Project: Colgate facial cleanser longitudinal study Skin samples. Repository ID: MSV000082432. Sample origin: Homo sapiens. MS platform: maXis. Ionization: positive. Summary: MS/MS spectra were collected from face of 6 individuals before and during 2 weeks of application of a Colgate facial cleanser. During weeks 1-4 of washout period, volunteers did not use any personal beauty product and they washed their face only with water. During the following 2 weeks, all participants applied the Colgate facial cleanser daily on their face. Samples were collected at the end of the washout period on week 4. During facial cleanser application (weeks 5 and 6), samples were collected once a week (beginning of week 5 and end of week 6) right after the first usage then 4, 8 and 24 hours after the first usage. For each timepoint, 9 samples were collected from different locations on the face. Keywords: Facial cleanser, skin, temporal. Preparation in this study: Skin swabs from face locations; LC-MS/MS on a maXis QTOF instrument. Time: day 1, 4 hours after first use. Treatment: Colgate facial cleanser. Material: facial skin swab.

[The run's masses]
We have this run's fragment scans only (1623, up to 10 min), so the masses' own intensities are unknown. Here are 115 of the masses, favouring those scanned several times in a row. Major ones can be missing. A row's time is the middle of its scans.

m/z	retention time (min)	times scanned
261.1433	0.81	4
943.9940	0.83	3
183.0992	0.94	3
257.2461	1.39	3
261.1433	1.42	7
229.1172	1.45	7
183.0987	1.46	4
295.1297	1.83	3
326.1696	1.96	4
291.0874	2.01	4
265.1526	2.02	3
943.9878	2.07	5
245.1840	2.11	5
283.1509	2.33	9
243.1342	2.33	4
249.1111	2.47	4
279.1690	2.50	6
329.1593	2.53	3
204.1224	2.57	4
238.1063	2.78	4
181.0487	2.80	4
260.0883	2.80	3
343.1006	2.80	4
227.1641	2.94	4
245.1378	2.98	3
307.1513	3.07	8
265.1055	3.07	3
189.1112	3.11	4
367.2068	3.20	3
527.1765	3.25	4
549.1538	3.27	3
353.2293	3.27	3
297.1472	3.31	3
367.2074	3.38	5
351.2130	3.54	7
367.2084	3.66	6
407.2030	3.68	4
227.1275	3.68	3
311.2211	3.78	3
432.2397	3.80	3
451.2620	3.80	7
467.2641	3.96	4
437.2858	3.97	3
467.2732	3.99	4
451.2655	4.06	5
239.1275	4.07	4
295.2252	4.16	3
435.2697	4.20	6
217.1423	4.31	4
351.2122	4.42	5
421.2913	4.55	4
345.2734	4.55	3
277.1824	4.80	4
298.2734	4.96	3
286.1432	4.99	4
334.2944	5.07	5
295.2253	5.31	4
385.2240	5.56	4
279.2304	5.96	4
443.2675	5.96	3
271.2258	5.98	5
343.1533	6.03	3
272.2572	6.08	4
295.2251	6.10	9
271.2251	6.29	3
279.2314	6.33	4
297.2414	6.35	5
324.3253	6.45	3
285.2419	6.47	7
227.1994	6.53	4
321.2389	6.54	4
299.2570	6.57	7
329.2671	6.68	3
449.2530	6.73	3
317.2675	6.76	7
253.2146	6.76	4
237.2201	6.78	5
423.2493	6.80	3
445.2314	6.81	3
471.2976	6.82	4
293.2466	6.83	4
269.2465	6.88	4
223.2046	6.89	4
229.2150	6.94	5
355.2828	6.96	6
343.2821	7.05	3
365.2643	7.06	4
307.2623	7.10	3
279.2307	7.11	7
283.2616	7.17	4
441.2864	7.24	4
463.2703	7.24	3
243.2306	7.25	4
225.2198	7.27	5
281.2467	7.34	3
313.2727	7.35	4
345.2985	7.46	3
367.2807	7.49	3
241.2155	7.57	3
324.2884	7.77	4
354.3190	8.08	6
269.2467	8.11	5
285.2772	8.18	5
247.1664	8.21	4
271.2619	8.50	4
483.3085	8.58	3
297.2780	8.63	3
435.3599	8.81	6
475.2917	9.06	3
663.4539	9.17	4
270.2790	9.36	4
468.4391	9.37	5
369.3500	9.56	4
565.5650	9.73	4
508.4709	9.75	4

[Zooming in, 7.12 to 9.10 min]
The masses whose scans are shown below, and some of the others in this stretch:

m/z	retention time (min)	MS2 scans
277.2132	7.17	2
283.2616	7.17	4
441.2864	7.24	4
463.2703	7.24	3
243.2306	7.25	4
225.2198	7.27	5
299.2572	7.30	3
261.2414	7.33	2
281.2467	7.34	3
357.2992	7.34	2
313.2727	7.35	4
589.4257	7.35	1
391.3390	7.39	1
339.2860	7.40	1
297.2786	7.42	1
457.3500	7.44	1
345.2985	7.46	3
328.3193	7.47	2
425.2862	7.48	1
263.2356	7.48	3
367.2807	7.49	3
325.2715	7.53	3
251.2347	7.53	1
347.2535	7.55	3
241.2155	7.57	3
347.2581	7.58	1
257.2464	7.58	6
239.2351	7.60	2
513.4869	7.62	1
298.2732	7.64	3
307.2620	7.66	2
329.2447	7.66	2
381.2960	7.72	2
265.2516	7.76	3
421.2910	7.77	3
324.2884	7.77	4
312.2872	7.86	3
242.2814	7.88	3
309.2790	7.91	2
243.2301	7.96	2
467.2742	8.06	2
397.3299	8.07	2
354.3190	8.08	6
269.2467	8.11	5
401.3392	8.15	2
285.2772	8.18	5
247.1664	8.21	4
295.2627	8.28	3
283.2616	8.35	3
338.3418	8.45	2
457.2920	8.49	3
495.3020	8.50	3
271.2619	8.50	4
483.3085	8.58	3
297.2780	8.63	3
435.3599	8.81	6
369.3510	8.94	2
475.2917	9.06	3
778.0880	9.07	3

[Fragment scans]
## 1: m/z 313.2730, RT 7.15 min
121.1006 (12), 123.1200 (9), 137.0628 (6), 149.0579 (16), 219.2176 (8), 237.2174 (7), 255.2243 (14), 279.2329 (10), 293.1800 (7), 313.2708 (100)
Best ion formula, uncertain: C19H37O3+.

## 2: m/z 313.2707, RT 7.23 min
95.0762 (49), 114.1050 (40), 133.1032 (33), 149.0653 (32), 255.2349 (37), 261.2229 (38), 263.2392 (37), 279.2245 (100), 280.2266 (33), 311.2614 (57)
Ion formula C19H37O3+; adduct and structure open. A better scan would help confirm this.

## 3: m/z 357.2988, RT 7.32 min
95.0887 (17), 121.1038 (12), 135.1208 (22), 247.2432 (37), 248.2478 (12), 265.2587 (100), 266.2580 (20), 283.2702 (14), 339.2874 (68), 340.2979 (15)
Ion formula C21H41O4+; adduct and structure open.

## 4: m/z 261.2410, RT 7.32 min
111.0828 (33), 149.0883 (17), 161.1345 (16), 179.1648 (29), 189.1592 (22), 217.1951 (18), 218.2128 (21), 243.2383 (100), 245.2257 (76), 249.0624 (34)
Best ion formula, uncertain: C15H33O3+. A better scan would help confirm this. Some main peaks are unassigned, so the spectrum may be mixed.

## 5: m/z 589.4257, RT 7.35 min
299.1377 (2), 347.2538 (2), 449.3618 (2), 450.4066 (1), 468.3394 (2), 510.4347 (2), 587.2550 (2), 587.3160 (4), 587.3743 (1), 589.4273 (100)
Best ion formula, uncertain: C30H62NaO9+. Another ion of the same compound would help confirm this.

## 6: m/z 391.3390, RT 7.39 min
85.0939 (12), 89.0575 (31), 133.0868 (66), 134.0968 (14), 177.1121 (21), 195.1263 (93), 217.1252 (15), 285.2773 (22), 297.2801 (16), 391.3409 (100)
Ion formula C22H47O5+; adduct and structure open. A better scan would help confirm this.

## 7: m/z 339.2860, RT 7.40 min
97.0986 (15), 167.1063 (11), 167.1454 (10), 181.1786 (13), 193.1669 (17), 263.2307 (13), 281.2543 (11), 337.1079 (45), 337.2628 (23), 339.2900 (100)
Best ion formula, uncertain: C21H39O3+. A better scan would help confirm this.

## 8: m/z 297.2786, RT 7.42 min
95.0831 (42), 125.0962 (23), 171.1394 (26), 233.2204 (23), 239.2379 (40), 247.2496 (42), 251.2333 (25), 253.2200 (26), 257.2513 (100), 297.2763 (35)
Best ion formula, uncertain: C19H37O2+. Some main peaks are unassigned, so the spectrum may be mixed.

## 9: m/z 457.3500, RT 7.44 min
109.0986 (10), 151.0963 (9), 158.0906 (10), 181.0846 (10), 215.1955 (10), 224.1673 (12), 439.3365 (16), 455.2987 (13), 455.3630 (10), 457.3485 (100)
Best ion formula, uncertain: C24H50NaO6+. Another ion of the same compound would help confirm this.

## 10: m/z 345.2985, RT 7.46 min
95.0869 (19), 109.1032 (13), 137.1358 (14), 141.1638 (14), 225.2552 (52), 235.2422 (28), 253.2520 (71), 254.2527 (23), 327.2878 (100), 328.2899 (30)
A weak lead: MG 17:0, C20H40O4, [M+H]+. Estimated probability 0.69.
Annotated peaks:
- 141.1638: C10H21+
- 235.2422: C17H31+
- 253.2520: C17H33O+ (C3H8O3 lost)
- 327.2878: C20H39O3+ (H2O lost)

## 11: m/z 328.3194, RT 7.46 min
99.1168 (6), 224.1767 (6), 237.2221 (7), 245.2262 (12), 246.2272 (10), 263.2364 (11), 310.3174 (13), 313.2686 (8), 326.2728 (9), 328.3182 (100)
Ion formula C20H42NO2+; adduct and structure open. A better scan would help confirm this.

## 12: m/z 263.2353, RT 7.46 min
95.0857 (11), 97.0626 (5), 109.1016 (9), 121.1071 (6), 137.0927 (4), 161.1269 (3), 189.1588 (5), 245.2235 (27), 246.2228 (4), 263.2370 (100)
Ion formula C18H31O+; adduct and structure open.

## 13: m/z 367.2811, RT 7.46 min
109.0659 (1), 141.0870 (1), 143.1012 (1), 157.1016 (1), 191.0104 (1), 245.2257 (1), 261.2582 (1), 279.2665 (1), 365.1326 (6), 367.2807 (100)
Elutes with scan 10, and the two masses fit one molecule, C20H40O4, as [M+H]+ there and [M+Na]+ here. That would make the ion C20H40NaO4+.

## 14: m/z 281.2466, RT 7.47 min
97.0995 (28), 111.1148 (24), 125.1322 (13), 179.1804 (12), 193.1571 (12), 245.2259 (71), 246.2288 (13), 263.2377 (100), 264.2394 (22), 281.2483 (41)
Ion formula C18H33O2+; adduct and structure open. A better scan would help confirm this. Estimated probability 0.97.
Annotated peaks:
- 125.1322: C9H17+
- 179.1804: C13H23+
- 193.1571: C13H21O+ (C5H12O lost)
- 245.2259: C18H29+ (2 H2O lost)
- 263.2377: C18H31O+ (H2O lost)
- 281.2483: C18H33O2+ (precursor)

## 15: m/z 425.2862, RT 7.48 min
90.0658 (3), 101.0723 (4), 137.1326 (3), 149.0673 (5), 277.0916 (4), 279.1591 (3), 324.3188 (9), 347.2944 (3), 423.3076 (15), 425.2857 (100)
Best ion formula, uncertain: C22H42NaO6+. Another ion of the same compound would help confirm this.

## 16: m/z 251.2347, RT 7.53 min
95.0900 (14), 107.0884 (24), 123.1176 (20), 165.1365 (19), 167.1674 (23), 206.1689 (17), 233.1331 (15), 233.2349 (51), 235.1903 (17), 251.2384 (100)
Ion formula C17H31O+; adduct and structure open. A better scan would help confirm this. Some main peaks are unassigned, so the spectrum may be mixed.

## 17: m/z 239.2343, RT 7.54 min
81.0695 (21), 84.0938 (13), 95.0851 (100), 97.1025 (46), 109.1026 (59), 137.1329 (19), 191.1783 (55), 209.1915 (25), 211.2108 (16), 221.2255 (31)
Ion C16H31O+, likely [M+H]+ of C16H30O; structure open. A better scan would help confirm this. Estimated probability 0.85.
Annotated peaks:
- 81.0695: C6H9+
- 95.0851: C7H11+
- 137.1329: C10H17+
- 191.1783: C14H23+
- 221.2255: C16H29+ (H2O lost)

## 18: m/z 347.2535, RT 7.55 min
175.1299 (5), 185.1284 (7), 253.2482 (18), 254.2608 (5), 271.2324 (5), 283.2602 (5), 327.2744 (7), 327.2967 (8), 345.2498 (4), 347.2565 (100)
Ion formula C20H36NaO3+; adduct and structure open. Another ion of the same compound would help confirm this.

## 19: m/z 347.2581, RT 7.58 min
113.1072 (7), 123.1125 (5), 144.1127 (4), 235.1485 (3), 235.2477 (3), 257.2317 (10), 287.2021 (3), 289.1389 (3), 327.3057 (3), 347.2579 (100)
Best ion formula, uncertain: C20H36NaO3+. Another ion of the same compound would help confirm this.

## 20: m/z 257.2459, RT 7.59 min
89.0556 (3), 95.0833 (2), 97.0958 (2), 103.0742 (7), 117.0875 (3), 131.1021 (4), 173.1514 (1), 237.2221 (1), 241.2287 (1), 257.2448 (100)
No formula scored well. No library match.

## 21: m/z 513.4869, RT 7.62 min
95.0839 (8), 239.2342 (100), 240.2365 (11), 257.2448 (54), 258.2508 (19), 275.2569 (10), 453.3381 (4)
Ion formula C32H65O4+; adduct and structure open. A better scan would help confirm this. Some main peaks are unassigned, so the spectrum may be mixed.

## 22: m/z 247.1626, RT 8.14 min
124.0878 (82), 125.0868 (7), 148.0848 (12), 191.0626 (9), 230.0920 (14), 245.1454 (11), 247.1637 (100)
Best ion formula, uncertain: C11H23N2O4+. A better scan would help confirm this. Estimated probability 0.65.

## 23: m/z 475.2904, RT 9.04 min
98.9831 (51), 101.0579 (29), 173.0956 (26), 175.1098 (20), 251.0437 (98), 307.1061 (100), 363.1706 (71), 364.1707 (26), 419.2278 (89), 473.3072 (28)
Precursor loses C4H8 to 419.2278. No formula scored well. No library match.

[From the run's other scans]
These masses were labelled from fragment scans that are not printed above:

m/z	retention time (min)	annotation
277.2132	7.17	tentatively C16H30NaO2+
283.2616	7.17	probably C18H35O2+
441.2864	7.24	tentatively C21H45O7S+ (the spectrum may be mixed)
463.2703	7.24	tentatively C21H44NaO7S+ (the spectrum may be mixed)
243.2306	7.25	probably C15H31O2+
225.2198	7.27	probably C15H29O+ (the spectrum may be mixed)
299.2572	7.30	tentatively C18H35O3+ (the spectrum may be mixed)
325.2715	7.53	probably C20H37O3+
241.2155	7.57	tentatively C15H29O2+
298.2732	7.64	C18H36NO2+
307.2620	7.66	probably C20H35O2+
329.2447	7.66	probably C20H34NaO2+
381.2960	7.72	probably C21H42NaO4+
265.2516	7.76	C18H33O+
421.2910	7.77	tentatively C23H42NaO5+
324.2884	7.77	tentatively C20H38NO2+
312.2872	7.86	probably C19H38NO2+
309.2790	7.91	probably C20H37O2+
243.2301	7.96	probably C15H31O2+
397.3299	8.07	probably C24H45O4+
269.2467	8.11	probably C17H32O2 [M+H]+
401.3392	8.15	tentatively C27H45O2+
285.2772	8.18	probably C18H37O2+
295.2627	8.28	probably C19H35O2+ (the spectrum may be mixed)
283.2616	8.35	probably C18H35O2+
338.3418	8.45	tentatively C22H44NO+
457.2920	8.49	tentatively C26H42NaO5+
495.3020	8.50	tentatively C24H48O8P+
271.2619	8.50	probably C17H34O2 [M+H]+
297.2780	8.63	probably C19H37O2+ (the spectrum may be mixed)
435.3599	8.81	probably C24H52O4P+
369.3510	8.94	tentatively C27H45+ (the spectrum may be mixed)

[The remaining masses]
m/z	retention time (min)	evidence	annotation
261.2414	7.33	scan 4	tentatively C15H33O3+ (the spectrum may be mixed)
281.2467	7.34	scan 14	probably C18H33O2+
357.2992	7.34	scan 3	probably C21H41O4+
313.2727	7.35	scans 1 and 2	tentatively C19H37O3+
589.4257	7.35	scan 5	tentatively C30H62NaO9+
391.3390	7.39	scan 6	probably C22H47O5+
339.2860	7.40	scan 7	tentatively C21H39O3+
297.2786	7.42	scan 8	tentatively C19H37O2+ (the spectrum may be mixed)
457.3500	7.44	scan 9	tentatively C24H50NaO6+
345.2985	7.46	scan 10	tentatively MG 17:0, C20H40O4 [M+H]+
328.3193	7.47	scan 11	probably C20H42NO2+
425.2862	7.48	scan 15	tentatively C22H42NaO6+
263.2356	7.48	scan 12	probably C18H31O+
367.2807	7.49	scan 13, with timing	probably [M+Na]+ of the molecule that gives 345.2985 (tentatively MG 17:0)
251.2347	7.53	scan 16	probably C17H31O+ (the spectrum may be mixed)
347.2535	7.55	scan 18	probably C20H36NaO3+
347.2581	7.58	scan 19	tentatively C20H36NaO3+
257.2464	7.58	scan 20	unassigned
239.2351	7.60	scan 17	probably C16H30O [M+H]+
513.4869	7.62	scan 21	probably C32H65O4+ (the spectrum may be mixed)
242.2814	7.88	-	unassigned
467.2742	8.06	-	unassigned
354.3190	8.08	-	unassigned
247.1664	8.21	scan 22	tentatively C11H23N2O4+
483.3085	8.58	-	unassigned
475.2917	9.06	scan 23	unassigned
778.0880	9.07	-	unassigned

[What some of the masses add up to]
- At 7.46 min, 2 masses probably come from one molecule, tentatively MG 17:0 (C20H40O4): 345.2985 [M+H]+ and 367.2807 [M+Na]+.